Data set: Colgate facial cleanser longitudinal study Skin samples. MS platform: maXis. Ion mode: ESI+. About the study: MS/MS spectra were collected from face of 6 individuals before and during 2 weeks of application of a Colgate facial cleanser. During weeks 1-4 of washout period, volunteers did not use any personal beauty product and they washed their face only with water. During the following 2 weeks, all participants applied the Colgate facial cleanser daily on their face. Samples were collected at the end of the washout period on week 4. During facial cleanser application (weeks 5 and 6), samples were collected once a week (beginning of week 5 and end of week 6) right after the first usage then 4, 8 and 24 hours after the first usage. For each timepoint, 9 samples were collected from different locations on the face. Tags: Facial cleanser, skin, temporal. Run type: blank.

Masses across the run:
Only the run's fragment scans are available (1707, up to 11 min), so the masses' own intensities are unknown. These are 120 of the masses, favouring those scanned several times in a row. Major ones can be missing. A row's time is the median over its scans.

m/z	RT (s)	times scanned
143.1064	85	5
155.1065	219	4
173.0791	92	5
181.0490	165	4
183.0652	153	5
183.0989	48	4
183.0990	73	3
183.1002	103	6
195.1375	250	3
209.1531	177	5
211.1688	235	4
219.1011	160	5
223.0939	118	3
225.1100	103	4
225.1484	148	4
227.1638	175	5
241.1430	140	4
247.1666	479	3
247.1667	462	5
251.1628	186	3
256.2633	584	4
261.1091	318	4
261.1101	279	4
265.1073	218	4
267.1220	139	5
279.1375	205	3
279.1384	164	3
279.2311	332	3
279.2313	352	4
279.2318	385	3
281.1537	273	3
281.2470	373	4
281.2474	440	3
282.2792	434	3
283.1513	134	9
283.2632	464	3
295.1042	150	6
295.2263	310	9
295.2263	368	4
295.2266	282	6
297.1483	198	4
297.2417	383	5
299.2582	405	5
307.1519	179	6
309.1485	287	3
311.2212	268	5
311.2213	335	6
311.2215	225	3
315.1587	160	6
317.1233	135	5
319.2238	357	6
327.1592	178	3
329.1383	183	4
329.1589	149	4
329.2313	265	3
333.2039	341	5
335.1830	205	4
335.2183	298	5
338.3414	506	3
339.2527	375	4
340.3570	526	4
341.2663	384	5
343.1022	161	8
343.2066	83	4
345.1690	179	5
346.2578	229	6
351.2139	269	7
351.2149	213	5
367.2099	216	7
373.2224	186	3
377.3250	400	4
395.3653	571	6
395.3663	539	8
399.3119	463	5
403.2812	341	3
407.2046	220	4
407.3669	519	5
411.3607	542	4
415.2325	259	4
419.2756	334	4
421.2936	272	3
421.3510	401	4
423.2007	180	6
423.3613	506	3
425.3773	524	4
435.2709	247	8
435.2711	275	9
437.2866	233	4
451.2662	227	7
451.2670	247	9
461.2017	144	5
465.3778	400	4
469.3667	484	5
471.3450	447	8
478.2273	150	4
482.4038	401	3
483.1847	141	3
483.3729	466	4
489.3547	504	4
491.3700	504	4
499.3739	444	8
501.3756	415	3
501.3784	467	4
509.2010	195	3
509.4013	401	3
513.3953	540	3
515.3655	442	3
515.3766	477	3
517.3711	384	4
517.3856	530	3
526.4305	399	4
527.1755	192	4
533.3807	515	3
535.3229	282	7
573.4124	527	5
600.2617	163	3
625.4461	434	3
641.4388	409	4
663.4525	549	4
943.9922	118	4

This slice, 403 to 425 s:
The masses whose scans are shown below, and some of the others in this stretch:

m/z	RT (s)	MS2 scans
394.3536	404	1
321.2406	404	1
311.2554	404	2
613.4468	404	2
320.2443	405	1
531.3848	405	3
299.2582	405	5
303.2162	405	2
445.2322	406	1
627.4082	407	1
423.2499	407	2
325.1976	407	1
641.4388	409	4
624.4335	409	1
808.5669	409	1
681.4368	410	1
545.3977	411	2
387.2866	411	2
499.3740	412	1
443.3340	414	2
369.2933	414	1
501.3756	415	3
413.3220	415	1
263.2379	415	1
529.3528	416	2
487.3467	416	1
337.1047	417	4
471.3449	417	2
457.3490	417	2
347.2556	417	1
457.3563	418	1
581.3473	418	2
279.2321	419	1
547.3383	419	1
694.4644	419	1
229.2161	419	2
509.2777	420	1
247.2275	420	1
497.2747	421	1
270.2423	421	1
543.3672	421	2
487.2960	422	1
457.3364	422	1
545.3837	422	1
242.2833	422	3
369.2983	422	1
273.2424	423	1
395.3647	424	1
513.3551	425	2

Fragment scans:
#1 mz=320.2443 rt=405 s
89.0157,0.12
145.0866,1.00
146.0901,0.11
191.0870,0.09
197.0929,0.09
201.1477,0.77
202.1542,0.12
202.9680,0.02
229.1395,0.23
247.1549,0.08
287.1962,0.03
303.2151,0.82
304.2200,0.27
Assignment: C16H34NO5+; most likely C16H30O5 as [M+NH4]+. No structure assigned. (p = 0.96).
Assigned peaks: 145.0866 = C7H13O3+; 201.1477 = C11H21O3+; 247.1549 = C12H23O5+; 303.2151 = C16H31O5+

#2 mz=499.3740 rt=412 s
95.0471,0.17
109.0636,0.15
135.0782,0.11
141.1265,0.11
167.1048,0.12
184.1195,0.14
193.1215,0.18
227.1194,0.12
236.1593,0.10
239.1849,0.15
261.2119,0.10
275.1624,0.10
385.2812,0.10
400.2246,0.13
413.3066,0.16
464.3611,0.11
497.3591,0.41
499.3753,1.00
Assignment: Best ion formula, uncertain: C30H52NaO4+. A better scan would help confirm this.

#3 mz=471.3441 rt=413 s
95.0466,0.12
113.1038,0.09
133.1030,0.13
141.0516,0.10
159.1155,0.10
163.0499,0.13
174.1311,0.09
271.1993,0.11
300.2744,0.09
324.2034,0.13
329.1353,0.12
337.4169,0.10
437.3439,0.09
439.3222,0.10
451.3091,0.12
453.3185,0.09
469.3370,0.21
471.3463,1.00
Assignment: Composition C30H47O4+; not identified further. A better scan would help confirm this.

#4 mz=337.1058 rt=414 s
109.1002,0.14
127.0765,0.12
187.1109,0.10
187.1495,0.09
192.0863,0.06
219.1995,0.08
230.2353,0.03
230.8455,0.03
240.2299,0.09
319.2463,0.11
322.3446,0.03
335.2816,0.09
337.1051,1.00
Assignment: Best ion formula, uncertain: C18H18NaO5+. This ion alone may not settle the call.

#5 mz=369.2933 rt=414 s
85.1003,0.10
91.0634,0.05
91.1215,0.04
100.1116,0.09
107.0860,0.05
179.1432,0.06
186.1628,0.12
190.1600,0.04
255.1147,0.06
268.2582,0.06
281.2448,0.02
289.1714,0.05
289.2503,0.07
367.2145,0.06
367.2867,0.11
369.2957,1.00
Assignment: Fragments with one fitting formula: 107.0860 C8H11+, 100.1116 C6H14N+, 85.1003 C6H13+.

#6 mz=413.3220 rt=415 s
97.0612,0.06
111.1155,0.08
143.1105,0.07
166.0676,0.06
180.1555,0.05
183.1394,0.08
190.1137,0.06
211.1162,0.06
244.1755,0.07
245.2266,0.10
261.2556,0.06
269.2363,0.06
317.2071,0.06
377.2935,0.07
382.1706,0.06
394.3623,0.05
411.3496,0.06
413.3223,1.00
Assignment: Best ion formula, uncertain: C22H46NaO5+. This ion alone may not settle the call.

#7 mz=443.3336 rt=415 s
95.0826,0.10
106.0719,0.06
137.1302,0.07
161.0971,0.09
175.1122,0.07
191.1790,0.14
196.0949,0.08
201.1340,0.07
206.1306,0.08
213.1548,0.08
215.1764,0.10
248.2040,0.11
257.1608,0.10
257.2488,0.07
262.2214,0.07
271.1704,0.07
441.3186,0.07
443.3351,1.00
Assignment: Best ion formula, uncertain: C23H48NaO6+. This ion alone may not settle the call.

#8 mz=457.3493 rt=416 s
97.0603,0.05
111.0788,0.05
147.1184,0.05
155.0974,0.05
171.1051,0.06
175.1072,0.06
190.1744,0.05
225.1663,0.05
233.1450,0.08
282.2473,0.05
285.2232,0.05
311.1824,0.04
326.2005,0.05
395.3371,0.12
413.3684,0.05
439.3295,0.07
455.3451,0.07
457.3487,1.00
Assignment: Composition C24H50NaO6+; not identified further. This ion alone may not settle the call.

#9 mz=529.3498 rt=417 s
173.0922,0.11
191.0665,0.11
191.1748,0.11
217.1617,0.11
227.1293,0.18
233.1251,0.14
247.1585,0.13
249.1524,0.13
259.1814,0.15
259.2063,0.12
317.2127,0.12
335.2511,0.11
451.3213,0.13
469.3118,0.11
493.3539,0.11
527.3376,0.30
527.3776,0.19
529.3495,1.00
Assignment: Unassigned.

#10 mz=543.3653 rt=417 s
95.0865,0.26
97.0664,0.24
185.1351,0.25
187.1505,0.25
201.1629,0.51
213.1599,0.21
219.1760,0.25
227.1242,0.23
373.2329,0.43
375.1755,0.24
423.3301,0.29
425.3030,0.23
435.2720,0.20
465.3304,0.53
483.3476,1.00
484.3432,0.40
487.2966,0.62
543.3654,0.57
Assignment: Best ion formula, uncertain: C31H52NaO6+. (p = 0.54).
Assigned peaks: 95.0865 = C7H11+; 201.1629 = C15H21+; 227.1242 = C10H20NaO4+; 373.2329 = C21H34NaO4+; 375.1755 = C19H28NaO6+; 465.3304 = C29H46NaO3+; 543.3654 = C31H52NaO6+ (precursor)

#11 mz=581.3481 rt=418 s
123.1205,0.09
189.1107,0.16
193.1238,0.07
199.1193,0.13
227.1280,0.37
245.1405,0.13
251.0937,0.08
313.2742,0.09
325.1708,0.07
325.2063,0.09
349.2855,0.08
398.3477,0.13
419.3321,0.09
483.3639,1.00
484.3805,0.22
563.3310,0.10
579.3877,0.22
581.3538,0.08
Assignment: Likely the lipid PA 25:1;O2 (C28H53O10P, [M+H]+). A better scan would help confirm this. (p = 0.74).
Assigned peaks: 189.1107 = C9H17O4+; 227.1280 = C12H19O4+; 313.2742 = C19H37O3+; 483.3639 = C28H51O6+; 563.3310 = C28H52O9P+

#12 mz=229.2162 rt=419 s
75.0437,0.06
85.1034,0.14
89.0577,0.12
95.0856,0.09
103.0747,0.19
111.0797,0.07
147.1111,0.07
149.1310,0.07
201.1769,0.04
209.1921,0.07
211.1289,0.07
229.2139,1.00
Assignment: C14H29O2+; most likely C14H28O2 as [M+H]+. No structure assigned.

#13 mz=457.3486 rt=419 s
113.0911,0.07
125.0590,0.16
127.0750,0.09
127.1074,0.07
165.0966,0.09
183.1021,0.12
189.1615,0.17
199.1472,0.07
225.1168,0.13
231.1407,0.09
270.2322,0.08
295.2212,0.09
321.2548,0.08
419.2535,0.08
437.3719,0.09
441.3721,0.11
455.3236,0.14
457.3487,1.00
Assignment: Best ion formula, uncertain: C24H50NaO6+. This ion alone may not settle the call.

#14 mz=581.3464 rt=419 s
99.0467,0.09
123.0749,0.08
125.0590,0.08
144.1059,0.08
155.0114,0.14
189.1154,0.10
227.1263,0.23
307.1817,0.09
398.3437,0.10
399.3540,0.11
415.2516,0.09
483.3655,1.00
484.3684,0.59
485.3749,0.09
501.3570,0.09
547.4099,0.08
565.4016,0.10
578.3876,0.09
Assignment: Likely the lipid PA 25:1;O2 (C28H53O10P, [M+H]+). (p = 0.80).
Assigned peaks: 125.0590 = C7H9O2+; 227.1263 = C12H19O4+; 483.3655 = C28H51O6+

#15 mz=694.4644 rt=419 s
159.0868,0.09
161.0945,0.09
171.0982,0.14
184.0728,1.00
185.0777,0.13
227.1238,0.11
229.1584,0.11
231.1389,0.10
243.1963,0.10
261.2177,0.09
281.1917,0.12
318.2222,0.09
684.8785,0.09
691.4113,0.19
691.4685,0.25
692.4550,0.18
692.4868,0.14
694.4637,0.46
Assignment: A weak lead: PS 29:0, C35H68NO10P, [M+H]+. (p = 0.64).
Assigned peaks: 161.0945 = C11H13O+; 184.0728 = C5H15NO4P+; 229.1584 = C16H21O+; 231.1389 = C15H19O2+; 243.1963 = C14H27O3+; 281.1917 = C20H25O+; 318.2222 = C23H28N+; 694.4637 = C35H69NO10P+ (precursor)

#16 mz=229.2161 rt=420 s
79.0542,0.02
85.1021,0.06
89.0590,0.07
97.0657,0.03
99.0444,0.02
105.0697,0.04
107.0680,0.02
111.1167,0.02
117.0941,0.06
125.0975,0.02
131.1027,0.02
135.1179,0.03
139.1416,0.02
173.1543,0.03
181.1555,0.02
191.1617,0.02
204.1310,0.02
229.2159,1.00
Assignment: C14H29O2+; most likely C14H28O2 as [M+H]+. No structure assigned.

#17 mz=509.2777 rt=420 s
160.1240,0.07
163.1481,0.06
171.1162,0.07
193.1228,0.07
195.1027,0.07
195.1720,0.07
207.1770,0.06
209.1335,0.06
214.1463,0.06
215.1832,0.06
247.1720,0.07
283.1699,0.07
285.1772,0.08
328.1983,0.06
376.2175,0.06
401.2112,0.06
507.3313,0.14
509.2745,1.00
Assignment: Best ion formula, uncertain: C29H43NaO4P+. This ion alone may not settle the call.

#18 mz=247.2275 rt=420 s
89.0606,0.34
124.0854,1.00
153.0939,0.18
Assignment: Best ion formula, uncertain: C14H31O3+. A better scan would help confirm this.

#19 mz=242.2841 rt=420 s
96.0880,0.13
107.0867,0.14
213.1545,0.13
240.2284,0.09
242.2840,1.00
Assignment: Best ion formula, uncertain: C16H36N+. A better scan would help confirm this.

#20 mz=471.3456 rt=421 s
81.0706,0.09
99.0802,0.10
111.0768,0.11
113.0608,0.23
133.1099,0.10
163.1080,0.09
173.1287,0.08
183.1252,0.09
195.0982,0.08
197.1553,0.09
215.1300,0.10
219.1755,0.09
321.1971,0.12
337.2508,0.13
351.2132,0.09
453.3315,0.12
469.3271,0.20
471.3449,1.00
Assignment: Composition C30H47O4+; not identified further.

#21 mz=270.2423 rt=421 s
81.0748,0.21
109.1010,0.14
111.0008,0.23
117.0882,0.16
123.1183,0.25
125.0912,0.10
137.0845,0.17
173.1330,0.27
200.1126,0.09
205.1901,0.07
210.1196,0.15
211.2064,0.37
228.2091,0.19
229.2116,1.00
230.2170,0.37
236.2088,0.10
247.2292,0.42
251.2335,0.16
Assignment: Best ion formula, uncertain: C16H32NO2+. Some main peaks are unassigned, so the spectrum may be mixed.

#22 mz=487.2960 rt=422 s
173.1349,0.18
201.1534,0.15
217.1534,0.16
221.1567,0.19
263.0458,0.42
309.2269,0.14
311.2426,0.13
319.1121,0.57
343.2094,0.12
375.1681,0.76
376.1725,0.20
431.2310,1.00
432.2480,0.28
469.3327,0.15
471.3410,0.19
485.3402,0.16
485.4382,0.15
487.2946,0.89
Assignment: C29H44O4P+; most likely C29H43O4P as [M+H]+. No structure assigned.

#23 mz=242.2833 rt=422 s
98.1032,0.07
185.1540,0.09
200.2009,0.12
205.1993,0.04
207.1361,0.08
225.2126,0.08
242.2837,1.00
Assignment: Best ion formula, uncertain: C16H36N+.

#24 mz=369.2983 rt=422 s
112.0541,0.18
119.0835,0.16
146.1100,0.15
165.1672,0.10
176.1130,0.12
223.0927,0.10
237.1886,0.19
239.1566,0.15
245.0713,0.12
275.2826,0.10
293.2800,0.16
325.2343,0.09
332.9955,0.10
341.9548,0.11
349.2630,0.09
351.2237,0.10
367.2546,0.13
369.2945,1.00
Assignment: Best ion formula, uncertain: C20H42NaO4+. This ion alone may not settle the call.

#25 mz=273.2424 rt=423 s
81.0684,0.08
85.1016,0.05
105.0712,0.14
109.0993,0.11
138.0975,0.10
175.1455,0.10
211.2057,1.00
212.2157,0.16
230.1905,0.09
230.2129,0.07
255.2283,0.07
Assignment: C16H33O3+; most likely C16H32O3 as [M+H]+. No structure assigned. (p = 0.80).
Assigned peaks: 81.0684 = C6H9+; 85.1016 = C6H13+; 211.2057 = C14H27O+
Possible structures for C16H32O3 [M+H]+ (probability): hydroxyhexadecanoate, CCCCCCCCCCCCCCC(O)C(=O)O 0.07; CC(C)CC1CC(C(C)C)C(COC(C)O)C1CO 0.03; 2-hydroxyethyl tetradecanoate, CCCCCCCCCCCCCC(=O)OCCO 0.03; none of these 0.87

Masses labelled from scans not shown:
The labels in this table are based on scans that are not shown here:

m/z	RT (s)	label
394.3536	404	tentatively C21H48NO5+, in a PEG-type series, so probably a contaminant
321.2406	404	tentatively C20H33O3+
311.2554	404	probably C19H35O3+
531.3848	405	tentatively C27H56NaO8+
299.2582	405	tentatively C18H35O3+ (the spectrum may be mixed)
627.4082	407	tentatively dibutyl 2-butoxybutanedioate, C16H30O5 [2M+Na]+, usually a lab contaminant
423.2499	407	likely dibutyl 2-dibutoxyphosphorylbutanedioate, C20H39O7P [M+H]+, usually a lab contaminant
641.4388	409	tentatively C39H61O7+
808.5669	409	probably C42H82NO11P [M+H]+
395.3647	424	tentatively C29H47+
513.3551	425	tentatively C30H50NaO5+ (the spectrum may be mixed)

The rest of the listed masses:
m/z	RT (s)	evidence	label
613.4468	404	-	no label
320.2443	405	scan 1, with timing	probably [M+NH4]+ of the molecule that gives 627.4082 (tentatively dibutyl 2-butoxybutanedioate), usually a lab contaminant
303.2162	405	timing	probably [M+H]+ of the molecule that gives 627.4082 (tentatively dibutyl 2-butoxybutanedioate), usually a lab contaminant
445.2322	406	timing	probably [M+Na]+ of the molecule that gives 423.2499 (likely dibutyl 2-dibutoxyphosphorylbutanedioate), usually a lab contaminant
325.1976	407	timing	probably [M+Na]+ of the molecule that gives 627.4082 (tentatively dibutyl 2-butoxybutanedioate), usually a lab contaminant
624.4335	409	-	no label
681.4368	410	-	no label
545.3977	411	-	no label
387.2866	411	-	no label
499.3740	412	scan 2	tentatively C30H52NaO4+
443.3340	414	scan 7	tentatively C23H48NaO6+
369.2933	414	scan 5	no label
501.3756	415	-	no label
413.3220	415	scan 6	tentatively C22H46NaO5+
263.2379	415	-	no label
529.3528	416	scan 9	no label
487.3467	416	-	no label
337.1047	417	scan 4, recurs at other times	tentatively C18H18NaO5+ (perhaps background, or a peak's tail)
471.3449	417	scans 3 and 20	probably C30H47O4+
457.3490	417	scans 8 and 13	probably C24H50NaO6+
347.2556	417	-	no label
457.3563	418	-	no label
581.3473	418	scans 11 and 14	likely PA 25:1;O2, C28H53O10P [M+H]+
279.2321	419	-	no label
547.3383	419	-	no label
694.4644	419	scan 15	tentatively PS 29:0, C35H68NO10P [M+H]+
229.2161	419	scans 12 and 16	probably C14H28O2 [M+H]+
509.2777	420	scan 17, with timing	probably [M+Na]+ of the molecule that gives 487.2960 (C29H43O4P)
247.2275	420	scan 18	tentatively C14H31O3+
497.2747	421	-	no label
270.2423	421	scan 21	tentatively C16H32NO2+ (the spectrum may be mixed)
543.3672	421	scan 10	tentatively C31H52NaO6+
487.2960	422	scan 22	probably C29H43O4P [M+H]+
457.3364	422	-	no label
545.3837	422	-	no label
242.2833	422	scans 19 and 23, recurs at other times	tentatively C16H36N+ (perhaps background, or a peak's tail)
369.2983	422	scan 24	tentatively C20H42NaO4+
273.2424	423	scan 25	probably C16H32O3 [M+H]+

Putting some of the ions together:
- At 407 s, 4 masses probably come from one molecule, tentatively dibutyl 2-butoxybutanedioate (C16H30O5), usually a lab contaminant: 627.4082 [2M+Na]+, 303.2162 [M+H]+, 325.1976 [M+Na]+ and 320.2443 [M+NH4]+.
- At 407 s, 2 masses probably come from one molecule, likely dibutyl 2-dibutoxyphosphorylbutanedioate (C20H39O7P), usually a lab contaminant: 423.2499 [M+H]+ and 445.2322 [M+Na]+.
- At 422 s, 2 masses probably come from one molecule, C29H43O4P: 487.2960 [M+H]+ and 509.2777 [M+Na]+.